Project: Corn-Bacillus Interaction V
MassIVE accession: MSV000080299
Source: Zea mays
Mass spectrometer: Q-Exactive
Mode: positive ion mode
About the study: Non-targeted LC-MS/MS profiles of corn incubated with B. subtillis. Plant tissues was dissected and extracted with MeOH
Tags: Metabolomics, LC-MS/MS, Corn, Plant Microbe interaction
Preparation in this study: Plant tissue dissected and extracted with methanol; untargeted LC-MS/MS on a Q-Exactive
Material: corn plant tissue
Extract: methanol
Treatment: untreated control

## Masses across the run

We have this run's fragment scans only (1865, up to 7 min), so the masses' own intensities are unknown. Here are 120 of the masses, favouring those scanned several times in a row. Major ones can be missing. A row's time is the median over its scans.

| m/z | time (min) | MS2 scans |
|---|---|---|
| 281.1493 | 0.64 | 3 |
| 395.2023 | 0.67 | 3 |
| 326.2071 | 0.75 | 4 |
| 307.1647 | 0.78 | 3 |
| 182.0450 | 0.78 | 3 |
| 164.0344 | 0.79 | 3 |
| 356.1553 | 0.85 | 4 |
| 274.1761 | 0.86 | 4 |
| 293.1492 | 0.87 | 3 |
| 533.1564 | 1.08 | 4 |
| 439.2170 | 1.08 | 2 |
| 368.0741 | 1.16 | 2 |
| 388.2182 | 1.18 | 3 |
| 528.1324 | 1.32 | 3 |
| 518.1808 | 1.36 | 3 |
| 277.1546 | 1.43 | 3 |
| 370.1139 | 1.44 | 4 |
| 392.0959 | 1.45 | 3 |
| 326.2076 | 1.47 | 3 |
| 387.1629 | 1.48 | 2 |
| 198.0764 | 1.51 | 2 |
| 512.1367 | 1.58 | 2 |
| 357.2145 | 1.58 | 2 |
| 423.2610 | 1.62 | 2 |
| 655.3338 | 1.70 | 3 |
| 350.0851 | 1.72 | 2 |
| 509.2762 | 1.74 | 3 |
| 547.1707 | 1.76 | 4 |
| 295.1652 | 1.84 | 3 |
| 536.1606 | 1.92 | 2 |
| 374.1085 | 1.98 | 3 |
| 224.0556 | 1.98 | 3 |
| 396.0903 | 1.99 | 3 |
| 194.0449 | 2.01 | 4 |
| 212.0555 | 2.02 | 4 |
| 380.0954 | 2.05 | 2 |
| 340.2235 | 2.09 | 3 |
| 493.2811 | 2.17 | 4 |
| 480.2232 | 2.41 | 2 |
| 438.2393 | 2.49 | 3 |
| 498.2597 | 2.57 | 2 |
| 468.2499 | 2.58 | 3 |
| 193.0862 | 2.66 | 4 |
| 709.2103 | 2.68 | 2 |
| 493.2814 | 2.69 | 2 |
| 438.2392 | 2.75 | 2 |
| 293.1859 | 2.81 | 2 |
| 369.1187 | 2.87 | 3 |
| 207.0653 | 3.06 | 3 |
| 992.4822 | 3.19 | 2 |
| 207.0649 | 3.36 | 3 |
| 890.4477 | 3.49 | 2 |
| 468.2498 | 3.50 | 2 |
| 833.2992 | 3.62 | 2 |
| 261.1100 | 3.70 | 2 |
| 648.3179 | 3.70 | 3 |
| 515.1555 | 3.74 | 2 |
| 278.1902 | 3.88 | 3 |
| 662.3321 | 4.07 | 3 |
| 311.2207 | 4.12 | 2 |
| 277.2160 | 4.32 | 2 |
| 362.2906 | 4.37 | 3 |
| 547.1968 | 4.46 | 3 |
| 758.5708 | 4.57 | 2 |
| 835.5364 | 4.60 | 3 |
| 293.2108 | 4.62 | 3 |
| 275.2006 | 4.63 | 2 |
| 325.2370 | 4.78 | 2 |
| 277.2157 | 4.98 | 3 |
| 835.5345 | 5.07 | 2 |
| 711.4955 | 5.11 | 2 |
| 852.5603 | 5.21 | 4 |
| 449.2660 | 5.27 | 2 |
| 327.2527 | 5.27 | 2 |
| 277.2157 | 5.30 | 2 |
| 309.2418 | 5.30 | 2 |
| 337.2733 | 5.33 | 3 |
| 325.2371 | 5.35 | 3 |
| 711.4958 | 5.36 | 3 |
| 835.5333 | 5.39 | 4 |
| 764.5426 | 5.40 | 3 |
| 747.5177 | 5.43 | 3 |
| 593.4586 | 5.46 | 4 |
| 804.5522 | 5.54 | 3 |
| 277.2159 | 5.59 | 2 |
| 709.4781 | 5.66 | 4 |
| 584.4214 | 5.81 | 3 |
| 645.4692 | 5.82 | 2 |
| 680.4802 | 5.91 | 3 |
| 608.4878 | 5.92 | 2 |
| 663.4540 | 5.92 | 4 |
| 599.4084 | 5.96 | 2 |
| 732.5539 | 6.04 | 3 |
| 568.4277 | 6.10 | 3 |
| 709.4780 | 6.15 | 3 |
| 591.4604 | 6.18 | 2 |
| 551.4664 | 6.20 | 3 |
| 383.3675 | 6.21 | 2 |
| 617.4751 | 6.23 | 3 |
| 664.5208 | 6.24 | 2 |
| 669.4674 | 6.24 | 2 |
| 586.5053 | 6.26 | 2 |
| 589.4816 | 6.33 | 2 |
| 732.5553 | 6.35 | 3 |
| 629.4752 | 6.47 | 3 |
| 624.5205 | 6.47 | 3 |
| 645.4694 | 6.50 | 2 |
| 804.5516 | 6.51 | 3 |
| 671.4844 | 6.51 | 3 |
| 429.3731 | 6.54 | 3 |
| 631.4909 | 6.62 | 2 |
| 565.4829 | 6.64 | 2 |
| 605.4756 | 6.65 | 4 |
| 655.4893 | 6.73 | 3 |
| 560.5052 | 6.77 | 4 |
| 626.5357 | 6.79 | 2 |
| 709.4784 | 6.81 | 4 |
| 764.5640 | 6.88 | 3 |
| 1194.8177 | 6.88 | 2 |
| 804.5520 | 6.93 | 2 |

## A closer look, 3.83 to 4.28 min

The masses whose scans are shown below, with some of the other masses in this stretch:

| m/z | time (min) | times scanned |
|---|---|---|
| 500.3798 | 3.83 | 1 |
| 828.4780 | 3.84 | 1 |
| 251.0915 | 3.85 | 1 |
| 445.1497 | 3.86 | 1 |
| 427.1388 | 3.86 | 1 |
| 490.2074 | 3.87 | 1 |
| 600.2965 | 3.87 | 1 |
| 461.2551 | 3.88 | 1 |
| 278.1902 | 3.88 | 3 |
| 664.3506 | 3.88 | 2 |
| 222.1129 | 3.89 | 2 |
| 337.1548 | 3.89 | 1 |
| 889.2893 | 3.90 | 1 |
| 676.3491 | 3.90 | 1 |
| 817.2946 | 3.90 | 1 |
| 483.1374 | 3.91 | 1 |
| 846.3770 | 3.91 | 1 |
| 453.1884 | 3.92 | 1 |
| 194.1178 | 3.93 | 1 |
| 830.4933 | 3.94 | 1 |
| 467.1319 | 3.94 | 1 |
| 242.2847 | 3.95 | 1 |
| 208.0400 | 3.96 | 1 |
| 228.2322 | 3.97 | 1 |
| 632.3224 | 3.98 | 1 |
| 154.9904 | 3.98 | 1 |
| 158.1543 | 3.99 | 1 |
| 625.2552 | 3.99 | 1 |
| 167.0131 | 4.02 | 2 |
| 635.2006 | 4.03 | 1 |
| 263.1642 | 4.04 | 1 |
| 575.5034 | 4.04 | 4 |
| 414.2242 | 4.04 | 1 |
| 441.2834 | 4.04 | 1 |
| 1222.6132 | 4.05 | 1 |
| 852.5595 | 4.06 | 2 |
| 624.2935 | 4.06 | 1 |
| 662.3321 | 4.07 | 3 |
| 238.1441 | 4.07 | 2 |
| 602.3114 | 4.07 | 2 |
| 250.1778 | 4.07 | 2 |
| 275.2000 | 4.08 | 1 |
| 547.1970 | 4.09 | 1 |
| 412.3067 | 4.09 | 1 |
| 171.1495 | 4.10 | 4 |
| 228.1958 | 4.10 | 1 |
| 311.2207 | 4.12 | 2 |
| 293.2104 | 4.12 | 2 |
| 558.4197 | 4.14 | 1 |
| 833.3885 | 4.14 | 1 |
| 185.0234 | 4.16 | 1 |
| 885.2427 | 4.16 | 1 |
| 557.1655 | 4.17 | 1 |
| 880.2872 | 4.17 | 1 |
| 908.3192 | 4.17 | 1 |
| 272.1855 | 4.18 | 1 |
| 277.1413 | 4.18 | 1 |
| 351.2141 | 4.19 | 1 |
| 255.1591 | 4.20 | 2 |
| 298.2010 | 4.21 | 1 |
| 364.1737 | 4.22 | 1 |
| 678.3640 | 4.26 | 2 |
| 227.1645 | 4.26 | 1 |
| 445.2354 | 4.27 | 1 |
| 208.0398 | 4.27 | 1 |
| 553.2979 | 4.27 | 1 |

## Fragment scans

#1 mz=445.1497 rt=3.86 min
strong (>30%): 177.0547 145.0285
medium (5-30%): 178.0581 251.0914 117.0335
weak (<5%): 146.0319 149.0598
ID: Tentatively Diferuloyl glycerol, COc1cc(C=CC(=O)OCC(O)COC(=O)C=Cc2ccc(O)c(OC)c2)ccc1O (C23H24O9, [M+H]+). Confidence 0.61. Likely class: Cinnamic acids and derivatives.
Possible structures for C23H24O9 [M+H]+ (probability):
- Diferuloyl glycerol, COc1cc(C=CC(=O)OCC(O)COC(=O)C=Cc2ccc(O)c(OC)c2)ccc1O (0.61)
- 1,2-diferuloyl-glycerol, COc1cc(C=CC(=O)OCC(CO)OC(=O)C=Cc2ccc(O)c(OC)c2)ccc1O (0.26)
- none of these (0.13)
Peaks:
- 117.0335 C8H5O+
- 145.0285 C9H5O2+
- 177.0547 C10H9O3+
- 251.0914 C13H15O5+

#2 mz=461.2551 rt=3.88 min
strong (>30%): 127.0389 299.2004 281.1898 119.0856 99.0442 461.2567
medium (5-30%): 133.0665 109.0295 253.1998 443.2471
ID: Best ion formula, uncertain: C26H37O7+. A better scan would help confirm this. Confidence 0.59.
Peaks:
- 99.0442 C5H7O2+
- 119.0856 C9H11+
- 127.0389 C6H7O3+
- 281.1898 C20H25O+
- 299.2004 C20H27O2+
- 461.2567 C26H37O7+ precursor

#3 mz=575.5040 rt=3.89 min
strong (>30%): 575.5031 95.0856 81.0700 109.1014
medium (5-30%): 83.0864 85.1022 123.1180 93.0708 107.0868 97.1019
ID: C37H67O4+; most likely C37H68O5 as [M+H-H2O]+. No structure assigned. Confidence 0.89. Likely class: Glycerolipids. A better scan would help confirm this.
Peaks:
- 81.0700 C6H9+
- 83.0864 C6H11+
- 85.1022 C6H13+
- 93.0708 C7H9+
- 95.0856 C7H11+
- 97.1019 C7H13+
- 109.1014 C8H13+
- 575.5031 C37H67O4+ precursor

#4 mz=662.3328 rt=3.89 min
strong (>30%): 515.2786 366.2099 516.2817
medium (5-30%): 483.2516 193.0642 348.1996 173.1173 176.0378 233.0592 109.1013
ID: By mass alone: 173.1173 C9H17O3+, 109.1013 C8H13+.

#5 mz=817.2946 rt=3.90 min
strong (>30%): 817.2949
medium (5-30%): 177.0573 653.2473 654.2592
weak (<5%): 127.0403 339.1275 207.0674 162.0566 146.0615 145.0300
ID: Best ion formula, uncertain: C44H46N2NaO12+. This ion alone may not settle the call. Confidence 0.69.
Peaks:
- 127.0403 C7H6NNa+•
- 177.0573 C13H7N+•
- 207.0674 C14H9NO+•
- 817.2949 C44H46N2NaO12+ precursor

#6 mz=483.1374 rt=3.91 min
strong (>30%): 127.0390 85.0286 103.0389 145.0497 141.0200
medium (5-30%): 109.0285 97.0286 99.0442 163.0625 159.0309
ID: Best ion formula, uncertain: C18H27O15+. Confidence 0.75.
Peaks:
- 85.0286 C4H5O2+
- 97.0286 C5H5O2+
- 99.0442 C5H7O2+
- 103.0389 C4H7O3+
- 109.0285 C6H5O2+
- 127.0390 C6H7O3+
- 145.0497 C6H9O4+

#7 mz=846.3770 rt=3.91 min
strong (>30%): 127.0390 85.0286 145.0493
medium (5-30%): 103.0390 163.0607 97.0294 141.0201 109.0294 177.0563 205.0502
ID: Best ion formula, uncertain: C39H60NO19+. Confidence 0.51.
Peaks:
- 85.0286 C4H5O2+
- 97.0294 C5H5O2+
- 103.0390 C4H7O3+
- 109.0294 C6H5O2+
- 127.0390 C6H7O3+
- 145.0493 C6H9O4+
- 163.0607 C6H11O5+
- 205.0502 C11H9O4+

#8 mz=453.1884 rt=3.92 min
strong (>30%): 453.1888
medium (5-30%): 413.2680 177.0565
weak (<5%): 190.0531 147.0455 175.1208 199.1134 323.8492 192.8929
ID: Best ion formula, uncertain: C24H30NaO7+. This ion alone may not settle the call.

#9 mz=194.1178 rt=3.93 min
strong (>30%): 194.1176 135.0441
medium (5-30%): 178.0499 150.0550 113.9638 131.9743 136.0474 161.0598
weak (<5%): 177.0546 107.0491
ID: C11H16NO2+; most likely C11H15NO2 as [M+H]+. No structure assigned. Confidence 0.73.
Peaks:
- 107.0491 C7H7O+ (loss of C4H9NO)
- 135.0441 C8H7O2+ (loss of C3H9N)
- 150.0550 C8H8NO2+ (loss of C3H8)
- 194.1176 C11H16NO2+ precursor

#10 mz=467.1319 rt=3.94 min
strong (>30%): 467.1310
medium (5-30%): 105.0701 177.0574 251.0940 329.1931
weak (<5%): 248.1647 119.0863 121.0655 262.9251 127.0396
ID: Comes out with scan 1, and the two masses fit one molecule, C23H24O9, as [M+H]+ there and [M+Na]+ here. So this ion is probably C23H24NaO9+.

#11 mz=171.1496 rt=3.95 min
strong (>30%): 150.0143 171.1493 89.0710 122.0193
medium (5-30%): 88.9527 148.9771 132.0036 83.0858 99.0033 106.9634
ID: Best ion formula, uncertain: C9H19N2O+. The call may need more than this one scan. Much of the strong signal is not assigned to this ion.

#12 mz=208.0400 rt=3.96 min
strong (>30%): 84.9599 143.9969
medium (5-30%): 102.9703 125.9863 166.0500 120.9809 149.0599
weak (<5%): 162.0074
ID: Probably not a sample metabolite as such: calcium adduct ion, CaC7H10N3O2+. Confidence 0.80.

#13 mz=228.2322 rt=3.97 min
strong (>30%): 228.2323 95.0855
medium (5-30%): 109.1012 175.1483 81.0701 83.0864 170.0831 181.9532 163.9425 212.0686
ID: Best ion formula, uncertain: C14H30NO+. Confidence 0.66.
Peaks:
- 81.0701 C6H9+
- 83.0864 C6H11+
- 95.0855 C7H11+
- 109.1012 C8H13+
- 228.2323 C14H30NO+ precursor

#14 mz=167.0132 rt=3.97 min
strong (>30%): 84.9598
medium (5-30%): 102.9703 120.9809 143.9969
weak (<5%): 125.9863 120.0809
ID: Likely inorganic or metal-containing ion. Confidence 0.80.

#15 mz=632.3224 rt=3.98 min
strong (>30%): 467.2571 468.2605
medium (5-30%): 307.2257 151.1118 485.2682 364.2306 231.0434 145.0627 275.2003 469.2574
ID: Best ion formula, uncertain: C29H50N3O10S+. A better scan would help confirm this. Confidence 0.75.
Peaks:
- 151.1118 C10H15O+
- 275.2003 C18H27O2+
- 364.2306 C21H34NO2S+
- 467.2571 C24H39N2O5S+
- 485.2682 C24H41N2O6S+

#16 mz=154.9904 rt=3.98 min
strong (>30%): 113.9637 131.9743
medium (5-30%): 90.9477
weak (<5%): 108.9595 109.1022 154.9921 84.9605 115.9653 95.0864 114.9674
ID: Likely inorganic or metal-containing ion. Confidence 0.80.

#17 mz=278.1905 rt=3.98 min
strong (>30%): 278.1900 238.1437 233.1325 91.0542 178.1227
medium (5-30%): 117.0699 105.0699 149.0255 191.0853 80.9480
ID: The ion is C20H24N+. Confidence 1.00. Likely class: Dibenzocycloheptenes.
Peaks:
- 91.0542 C7H7+
- 105.0699 C8H9+
- 117.0699 C9H9+
- 191.0853 C15H11+ (loss of C5H13N)
- 233.1325 C18H17+ (loss of C2H7N)
- 278.1900 C20H24N+ precursor

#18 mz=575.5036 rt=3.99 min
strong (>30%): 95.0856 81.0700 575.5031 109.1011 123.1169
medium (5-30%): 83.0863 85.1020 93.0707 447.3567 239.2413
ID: C37H67O4+; most likely C37H68O5 as [M+H-H2O]+. No structure assigned. Confidence 0.89. Likely class: Glycerolipids. A better scan would help confirm this.
Peaks:
- 81.0700 C6H9+
- 83.0863 C6H11+
- 85.1020 C6H13+
- 93.0707 C7H9+
- 95.0856 C7H11+
- 109.1011 C8H13+
- 123.1169 C9H15+
- 575.5031 C37H67O4+ precursor

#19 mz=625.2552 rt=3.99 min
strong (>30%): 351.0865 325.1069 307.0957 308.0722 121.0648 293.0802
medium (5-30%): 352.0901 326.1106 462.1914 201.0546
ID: Likely Grossamide or its isomer, COc1cc(C2Oc3c(OC)cc(C=CC(=O)NCCc4ccc(O)cc4)cc3C2C(=O)NCCc2ccc(O)cc2)ccc1O or a close isomer (C36H36N2O8, [M+H]+). Confidence 0.84. Likely class: 2-arylbenzofuran flavonoids.
Possible structures for C36H36N2O8 [M+H]+ (probability):
- Grossamide or its isomer, COc1cc(C2Oc3c(OC)cc(C=CC(=O)NCCc4ccc(O)cc4)cc3C2C(=O)NCCc2ccc(O)cc2)ccc1O (0.36)
- COc1cc(C=C(C(=O)NCCc2ccc(O)cc2)C(=Cc2ccc(O)c(OC)c2)C(=O)NCCc2ccc(O)cc2)ccc1O (0.05)
- COc1cc(O)cc(C2Oc3c(OC)cc(C=CC(=O)NCCc4ccc(O)cc4)cc3C2C(=O)NCCc2ccc(O)cc2)c1 (0.03)
- none of these (0.56)
Peaks:
- 121.0648 C8H9O+
- 201.0546 C12H9O3+
- 293.0802 C18H13O4+
- 307.0957 C19H15O4+
- 325.1069 C19H17O5+
- 351.0865 C20H15O6+
- 462.1914 C27H28NO6+

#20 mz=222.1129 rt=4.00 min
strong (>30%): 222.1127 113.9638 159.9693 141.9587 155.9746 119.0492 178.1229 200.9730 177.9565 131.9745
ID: Best ion formula, uncertain: C12H16NO3+. A better scan would help confirm this. Much of the strong signal is not assigned to this ion.

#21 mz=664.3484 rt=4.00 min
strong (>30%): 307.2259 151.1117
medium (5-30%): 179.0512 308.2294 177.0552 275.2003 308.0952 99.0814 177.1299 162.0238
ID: By mass alone: 151.1117 C10H15O+.

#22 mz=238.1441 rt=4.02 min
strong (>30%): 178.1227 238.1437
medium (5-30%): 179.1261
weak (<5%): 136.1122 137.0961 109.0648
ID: C13H20NO3+; most likely C13H19NO3 as [M+H]+. No structure assigned. Confidence 0.77.
Peaks:
- 136.1122 C9H14N+
- 178.1227 C11H16NO+ (loss of C2H4O2)
- 238.1437 C13H20NO3+ precursor

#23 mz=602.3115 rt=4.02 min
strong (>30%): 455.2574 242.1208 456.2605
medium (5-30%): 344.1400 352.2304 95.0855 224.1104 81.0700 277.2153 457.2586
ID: Best ion formula, uncertain: C28H48N3O9S+. Confidence 0.77. Likely class: Carboxylic acids and derivatives. This ion alone may not settle the call.
Peaks:
- 81.0700 C6H9+
- 95.0855 C7H11+
- 224.1104 C12H18NOS+
- 242.1208 C12H20NO2S+
- 344.1400 C15H24N2O5S+•
- 352.2304 C20H34NO2S+
- 455.2574 C23H39N2O5S+

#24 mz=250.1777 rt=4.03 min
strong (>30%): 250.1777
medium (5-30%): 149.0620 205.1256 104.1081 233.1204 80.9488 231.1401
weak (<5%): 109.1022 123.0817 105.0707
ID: The ion is C13H25NNaO2+. This ion alone may not settle the call.

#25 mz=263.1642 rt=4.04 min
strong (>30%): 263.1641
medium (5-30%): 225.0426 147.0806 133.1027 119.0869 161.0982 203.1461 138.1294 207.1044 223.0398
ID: Best ion formula, uncertain: C16H23O3+.

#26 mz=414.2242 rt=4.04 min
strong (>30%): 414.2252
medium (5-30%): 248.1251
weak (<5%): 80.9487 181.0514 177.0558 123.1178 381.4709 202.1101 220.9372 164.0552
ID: Best ion formula, uncertain: C22H33NNaO5+. A better scan would help confirm this. Confidence 0.72.
Possible structures for C22H33NO5 [M+Na]+ (probability):
- O=C(CC1CCC2(CC1)OOC1(O2)C2CC3CC(C2)CC1C3)N1CCOCC1 (0.08)
- O=C(CC1CCCC2(C1)OOC1(O2)C2CC3CC(C2)CC1C3)N1CCOCC1 (0.03)
- none of these (0.89)
Peaks:
- 123.1178 C9H15+
- 164.0552 C5H10NO5+
- 181.0514 C12H7NO+•
- 248.1251 C12H19NNaO3+
- 414.2252 C22H33NNaO5+ precursor

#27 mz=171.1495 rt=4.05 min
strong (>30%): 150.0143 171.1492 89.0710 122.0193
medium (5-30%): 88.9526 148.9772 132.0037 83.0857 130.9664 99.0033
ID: Best ion formula, uncertain: C9H19N2O+. The call may need more than this one scan. Much of the strong signal is not assigned to this ion.

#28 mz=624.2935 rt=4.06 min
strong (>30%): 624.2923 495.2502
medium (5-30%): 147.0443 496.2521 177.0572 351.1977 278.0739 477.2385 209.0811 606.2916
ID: Best ion formula, uncertain: C28H47N3NaO9S+. Confidence 0.81. Likely class: Carboxylic acids and derivatives. A better scan would help confirm this.
Peaks:
- 147.0443 C9H7O2+
- 209.0811 C11H13O4+
- 495.2502 C23H40N2NaO6S+
- 624.2923 C28H47N3NaO9S+ precursor

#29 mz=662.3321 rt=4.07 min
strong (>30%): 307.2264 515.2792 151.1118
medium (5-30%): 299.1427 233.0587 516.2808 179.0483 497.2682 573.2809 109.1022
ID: Best ion formula, uncertain: C30H52N3O11S+. A better scan would help confirm this. Confidence 0.74.
Peaks:
- 109.1022 C8H13+
- 151.1118 C10H15O+
- 307.2264 C19H31O3+
- 497.2682 C25H41N2O6S+
- 515.2792 C25H43N2O7S+

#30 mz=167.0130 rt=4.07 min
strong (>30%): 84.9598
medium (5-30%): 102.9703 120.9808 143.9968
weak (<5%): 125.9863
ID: Likely inorganic or metal-containing ion. Confidence 0.80.

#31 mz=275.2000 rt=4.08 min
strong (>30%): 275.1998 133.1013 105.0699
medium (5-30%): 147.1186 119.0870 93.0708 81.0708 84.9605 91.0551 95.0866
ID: The ion is C18H27O2+. A better scan would help confirm this. Confidence 0.97.
Peaks:
- 81.0708 C6H9+
- 91.0551 C7H7+
- 93.0708 C7H9+
- 95.0866 C7H11+
- 105.0699 C8H9+
- 133.1013 C10H13+
- 275.1998 C18H27O2+ precursor

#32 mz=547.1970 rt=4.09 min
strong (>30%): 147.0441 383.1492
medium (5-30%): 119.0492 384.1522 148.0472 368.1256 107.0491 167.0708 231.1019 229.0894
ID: C31H31O9+; most likely C31H30O9 as [M+H]+. No structure assigned. Confidence 0.74.
Peaks:
- 107.0491 C7H7O+
- 119.0492 C8H7O+
- 147.0441 C9H7O2+
- 167.0708 C9H11O3+
- 231.1019 C14H15O3+
- 383.1492 C22H23O6+

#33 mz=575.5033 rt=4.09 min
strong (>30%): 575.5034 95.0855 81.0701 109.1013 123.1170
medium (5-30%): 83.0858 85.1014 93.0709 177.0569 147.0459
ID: C37H67O4+; most likely C37H68O5 as [M+H-H2O]+. No structure assigned. Confidence 0.89. Likely class: Glycerolipids. A better scan would help confirm this.
Peaks:
- 81.0701 C6H9+
- 83.0858 C6H11+
- 85.1014 C6H13+
- 93.0709 C7H9+
- 95.0855 C7H11+
- 109.1013 C8H13+
- 123.1170 C9H15+
- 575.5034 C37H67O4+ precursor

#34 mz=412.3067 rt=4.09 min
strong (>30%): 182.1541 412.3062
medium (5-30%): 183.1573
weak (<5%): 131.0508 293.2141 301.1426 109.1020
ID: Tentative formulas, best first: C23H42NO5+ 0.56.

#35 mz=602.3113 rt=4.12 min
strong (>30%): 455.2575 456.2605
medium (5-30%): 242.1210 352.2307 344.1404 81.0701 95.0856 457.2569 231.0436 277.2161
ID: Best ion formula, uncertain: C28H48N3O9S+. This ion alone may not settle the call. Confidence 0.56.
Peaks:
- 81.0701 C6H9+
- 95.0856 C7H11+
- 242.1210 C12H20NO2S+
- 277.2161 C18H29O2+
- 344.1404 C15H24N2O5S+•
- 352.2307 C20H34NO2S+
- 455.2575 C23H39N2O5S+

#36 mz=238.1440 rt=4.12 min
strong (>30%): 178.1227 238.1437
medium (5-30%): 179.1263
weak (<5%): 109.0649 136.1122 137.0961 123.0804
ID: C13H20NO3+; most likely C13H19NO3 as [M+H]+. No structure assigned. Confidence 0.77.
Peaks:
- 109.0649 C7H9O+
- 178.1227 C11H16NO+ (loss of C2H4O2)
- 238.1437 C13H20NO3+ precursor

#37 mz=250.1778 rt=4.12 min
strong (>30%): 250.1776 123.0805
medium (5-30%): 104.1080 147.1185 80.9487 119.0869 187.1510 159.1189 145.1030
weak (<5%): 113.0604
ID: The ion is C13H25NNaO2+. This ion alone may not settle the call.

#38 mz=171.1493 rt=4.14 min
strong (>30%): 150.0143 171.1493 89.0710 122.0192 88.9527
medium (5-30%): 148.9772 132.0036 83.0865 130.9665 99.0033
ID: Best ion formula, uncertain: C9H19N2O+. May be an in-source fragment. Much of the strong signal is not assigned to this ion.

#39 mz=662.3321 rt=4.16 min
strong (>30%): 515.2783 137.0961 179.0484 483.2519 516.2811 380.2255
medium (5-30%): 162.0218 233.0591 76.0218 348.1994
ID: Best ion formula, uncertain: C30H52N3O11S+. Confidence 0.77.
Peaks:
- 76.0218 C2H6NS+
- 137.0961 C9H13O+
- 162.0218 C5H8NO3S+
- 348.1994 C20H30NO2S+
- 380.2255 C21H34NO3S+
- 483.2519 C24H39N2O6S+
- 515.2783 C25H43N2O7S+

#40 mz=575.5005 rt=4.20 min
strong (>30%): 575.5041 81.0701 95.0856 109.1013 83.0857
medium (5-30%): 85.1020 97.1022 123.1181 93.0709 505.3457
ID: Best ion formula, uncertain: C37H67O4+. The call may need more than this one scan. Confidence 0.65.
Peaks:
- 81.0701 C6H9+
- 83.0857 C6H11+
- 85.1020 C6H13+
- 95.0856 C7H11+
- 97.1022 C7H13+
- 109.1013 C8H13+
- 575.5041 C37H67O4+ precursor

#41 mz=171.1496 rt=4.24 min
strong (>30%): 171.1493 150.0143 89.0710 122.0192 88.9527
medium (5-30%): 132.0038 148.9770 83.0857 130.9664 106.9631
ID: Best ion formula, uncertain: C9H19N2O+. The call may need more than this one scan. Much of the strong signal is not assigned to this ion.

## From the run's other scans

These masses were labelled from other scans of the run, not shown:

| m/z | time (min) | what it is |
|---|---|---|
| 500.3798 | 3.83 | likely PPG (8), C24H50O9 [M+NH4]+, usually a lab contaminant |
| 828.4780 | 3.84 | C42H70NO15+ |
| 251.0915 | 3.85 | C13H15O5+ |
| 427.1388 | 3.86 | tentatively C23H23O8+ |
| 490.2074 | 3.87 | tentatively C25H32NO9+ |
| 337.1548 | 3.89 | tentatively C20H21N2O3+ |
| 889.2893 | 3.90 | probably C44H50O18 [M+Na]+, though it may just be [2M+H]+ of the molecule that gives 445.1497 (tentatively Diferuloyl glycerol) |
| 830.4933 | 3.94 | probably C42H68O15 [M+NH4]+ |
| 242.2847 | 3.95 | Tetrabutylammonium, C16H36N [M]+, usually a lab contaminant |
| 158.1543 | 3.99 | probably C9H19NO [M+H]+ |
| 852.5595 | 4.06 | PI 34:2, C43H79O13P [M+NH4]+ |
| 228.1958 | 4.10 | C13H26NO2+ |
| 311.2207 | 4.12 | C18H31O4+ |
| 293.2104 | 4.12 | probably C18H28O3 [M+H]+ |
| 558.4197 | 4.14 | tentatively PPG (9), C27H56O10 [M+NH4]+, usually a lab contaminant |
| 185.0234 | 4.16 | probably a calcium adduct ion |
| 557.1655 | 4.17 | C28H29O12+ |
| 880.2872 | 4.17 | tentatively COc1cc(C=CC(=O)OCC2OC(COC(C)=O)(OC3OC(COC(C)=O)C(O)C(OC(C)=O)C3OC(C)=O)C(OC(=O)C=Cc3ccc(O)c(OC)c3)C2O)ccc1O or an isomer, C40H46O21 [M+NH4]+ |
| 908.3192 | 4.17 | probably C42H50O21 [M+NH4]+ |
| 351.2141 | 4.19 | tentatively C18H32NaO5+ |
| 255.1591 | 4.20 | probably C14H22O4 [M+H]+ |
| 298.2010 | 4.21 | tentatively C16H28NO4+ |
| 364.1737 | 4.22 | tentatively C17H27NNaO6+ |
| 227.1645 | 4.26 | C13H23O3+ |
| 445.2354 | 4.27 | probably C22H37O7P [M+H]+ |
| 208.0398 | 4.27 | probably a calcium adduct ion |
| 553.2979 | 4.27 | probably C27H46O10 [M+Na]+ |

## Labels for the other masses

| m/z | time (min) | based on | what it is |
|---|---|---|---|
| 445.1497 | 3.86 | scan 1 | tentatively Diferuloyl glycerol, C23H24O9 [M+H]+ |
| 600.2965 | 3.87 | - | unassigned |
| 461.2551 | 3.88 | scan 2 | tentatively C26H37O7+ |
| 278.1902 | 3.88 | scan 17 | C20H24N+ |
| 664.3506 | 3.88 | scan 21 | unassigned |
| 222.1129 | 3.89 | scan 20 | tentatively C12H16NO3+ (the spectrum may be mixed) |
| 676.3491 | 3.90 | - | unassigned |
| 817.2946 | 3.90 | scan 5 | tentatively C44H46N2NaO12+ |
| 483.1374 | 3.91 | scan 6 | tentatively C18H27O15+ |
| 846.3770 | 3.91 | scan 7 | tentatively C39H60NO19+ |
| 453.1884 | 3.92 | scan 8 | tentatively C24H30NaO7+ |
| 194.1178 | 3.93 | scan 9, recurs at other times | probably C11H15NO2 [M+H]+ (perhaps background, or a peak's tail) |
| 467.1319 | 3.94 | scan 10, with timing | probably [M+Na]+ of the molecule that gives 445.1497 (tentatively Diferuloyl glycerol) |
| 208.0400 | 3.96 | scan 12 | probably a calcium adduct ion |
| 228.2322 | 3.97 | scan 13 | tentatively C14H30NO+ |
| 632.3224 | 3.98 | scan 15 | tentatively C29H50N3O10S+ |
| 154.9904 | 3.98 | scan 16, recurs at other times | probably an inorganic or metal-containing ion (perhaps background, or a peak's tail) |
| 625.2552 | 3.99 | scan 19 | likely Grossamide or its isomer, C36H36N2O8 [M+H]+ |
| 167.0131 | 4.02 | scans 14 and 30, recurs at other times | probably an inorganic or metal-containing ion (perhaps background, or a peak's tail) |
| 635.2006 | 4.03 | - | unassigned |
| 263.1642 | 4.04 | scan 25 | tentatively C16H23O3+ |
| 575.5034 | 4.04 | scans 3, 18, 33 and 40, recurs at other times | probably C37H68O5 [M+H-H2O]+ (perhaps background, or a peak's tail) |
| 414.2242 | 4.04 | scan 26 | tentatively C22H33NNaO5+ |
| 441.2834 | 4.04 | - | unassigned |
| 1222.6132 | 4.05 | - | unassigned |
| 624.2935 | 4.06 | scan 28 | tentatively C28H47N3NaO9S+ |
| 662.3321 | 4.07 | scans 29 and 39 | tentatively C30H52N3O11S+ |
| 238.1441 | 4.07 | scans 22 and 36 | probably C13H19NO3 [M+H]+ |
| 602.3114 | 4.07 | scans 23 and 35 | tentatively C28H48N3O9S+ |
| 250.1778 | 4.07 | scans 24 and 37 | probably C13H25NNaO2+ |
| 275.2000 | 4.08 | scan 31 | probably C18H27O2+ |
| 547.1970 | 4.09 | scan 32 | probably C31H30O9 [M+H]+ |
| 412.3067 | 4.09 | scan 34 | unassigned |
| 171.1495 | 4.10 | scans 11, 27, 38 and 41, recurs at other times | tentatively C9H19N2O+ (the spectrum may be mixed) (perhaps background, or a peak's tail) |
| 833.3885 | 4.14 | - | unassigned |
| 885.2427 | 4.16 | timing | probably [M+Na]+ of the molecule that gives 880.2872 (C40H46O21) |
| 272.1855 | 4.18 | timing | probably [M+NH4]+ of the molecule that gives 255.1591 (C14H22O4) |
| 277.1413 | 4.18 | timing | probably [M+Na]+ of the molecule that gives 255.1591 (C14H22O4) |
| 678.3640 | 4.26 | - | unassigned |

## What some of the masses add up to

- At 3.86 min, 2 masses probably come from one molecule, tentatively Diferuloyl glycerol (C23H24O9): 445.1497 [M+H]+ and 467.1319 [M+Na]+.
- At 4.17 min, 2 masses probably come from one molecule, tentatively COc1cc(C=CC(=O)OCC2OC(COC(C)=O)(OC3OC(COC(C)=O)C(O)C(OC(C)=O)C3OC(C)=O)C(OC(=O)C=Cc3ccc(O)c(OC)c3)C2O)ccc1O or an isomer (C40H46O21): 880.2872 [M+NH4]+ and 885.2427 [M+Na]+.
- At 4.20 min, 3 masses probably come from one molecule, C14H22O4: 255.1591 [M+H]+, 277.1413 [M+Na]+ and 272.1855 [M+NH4]+.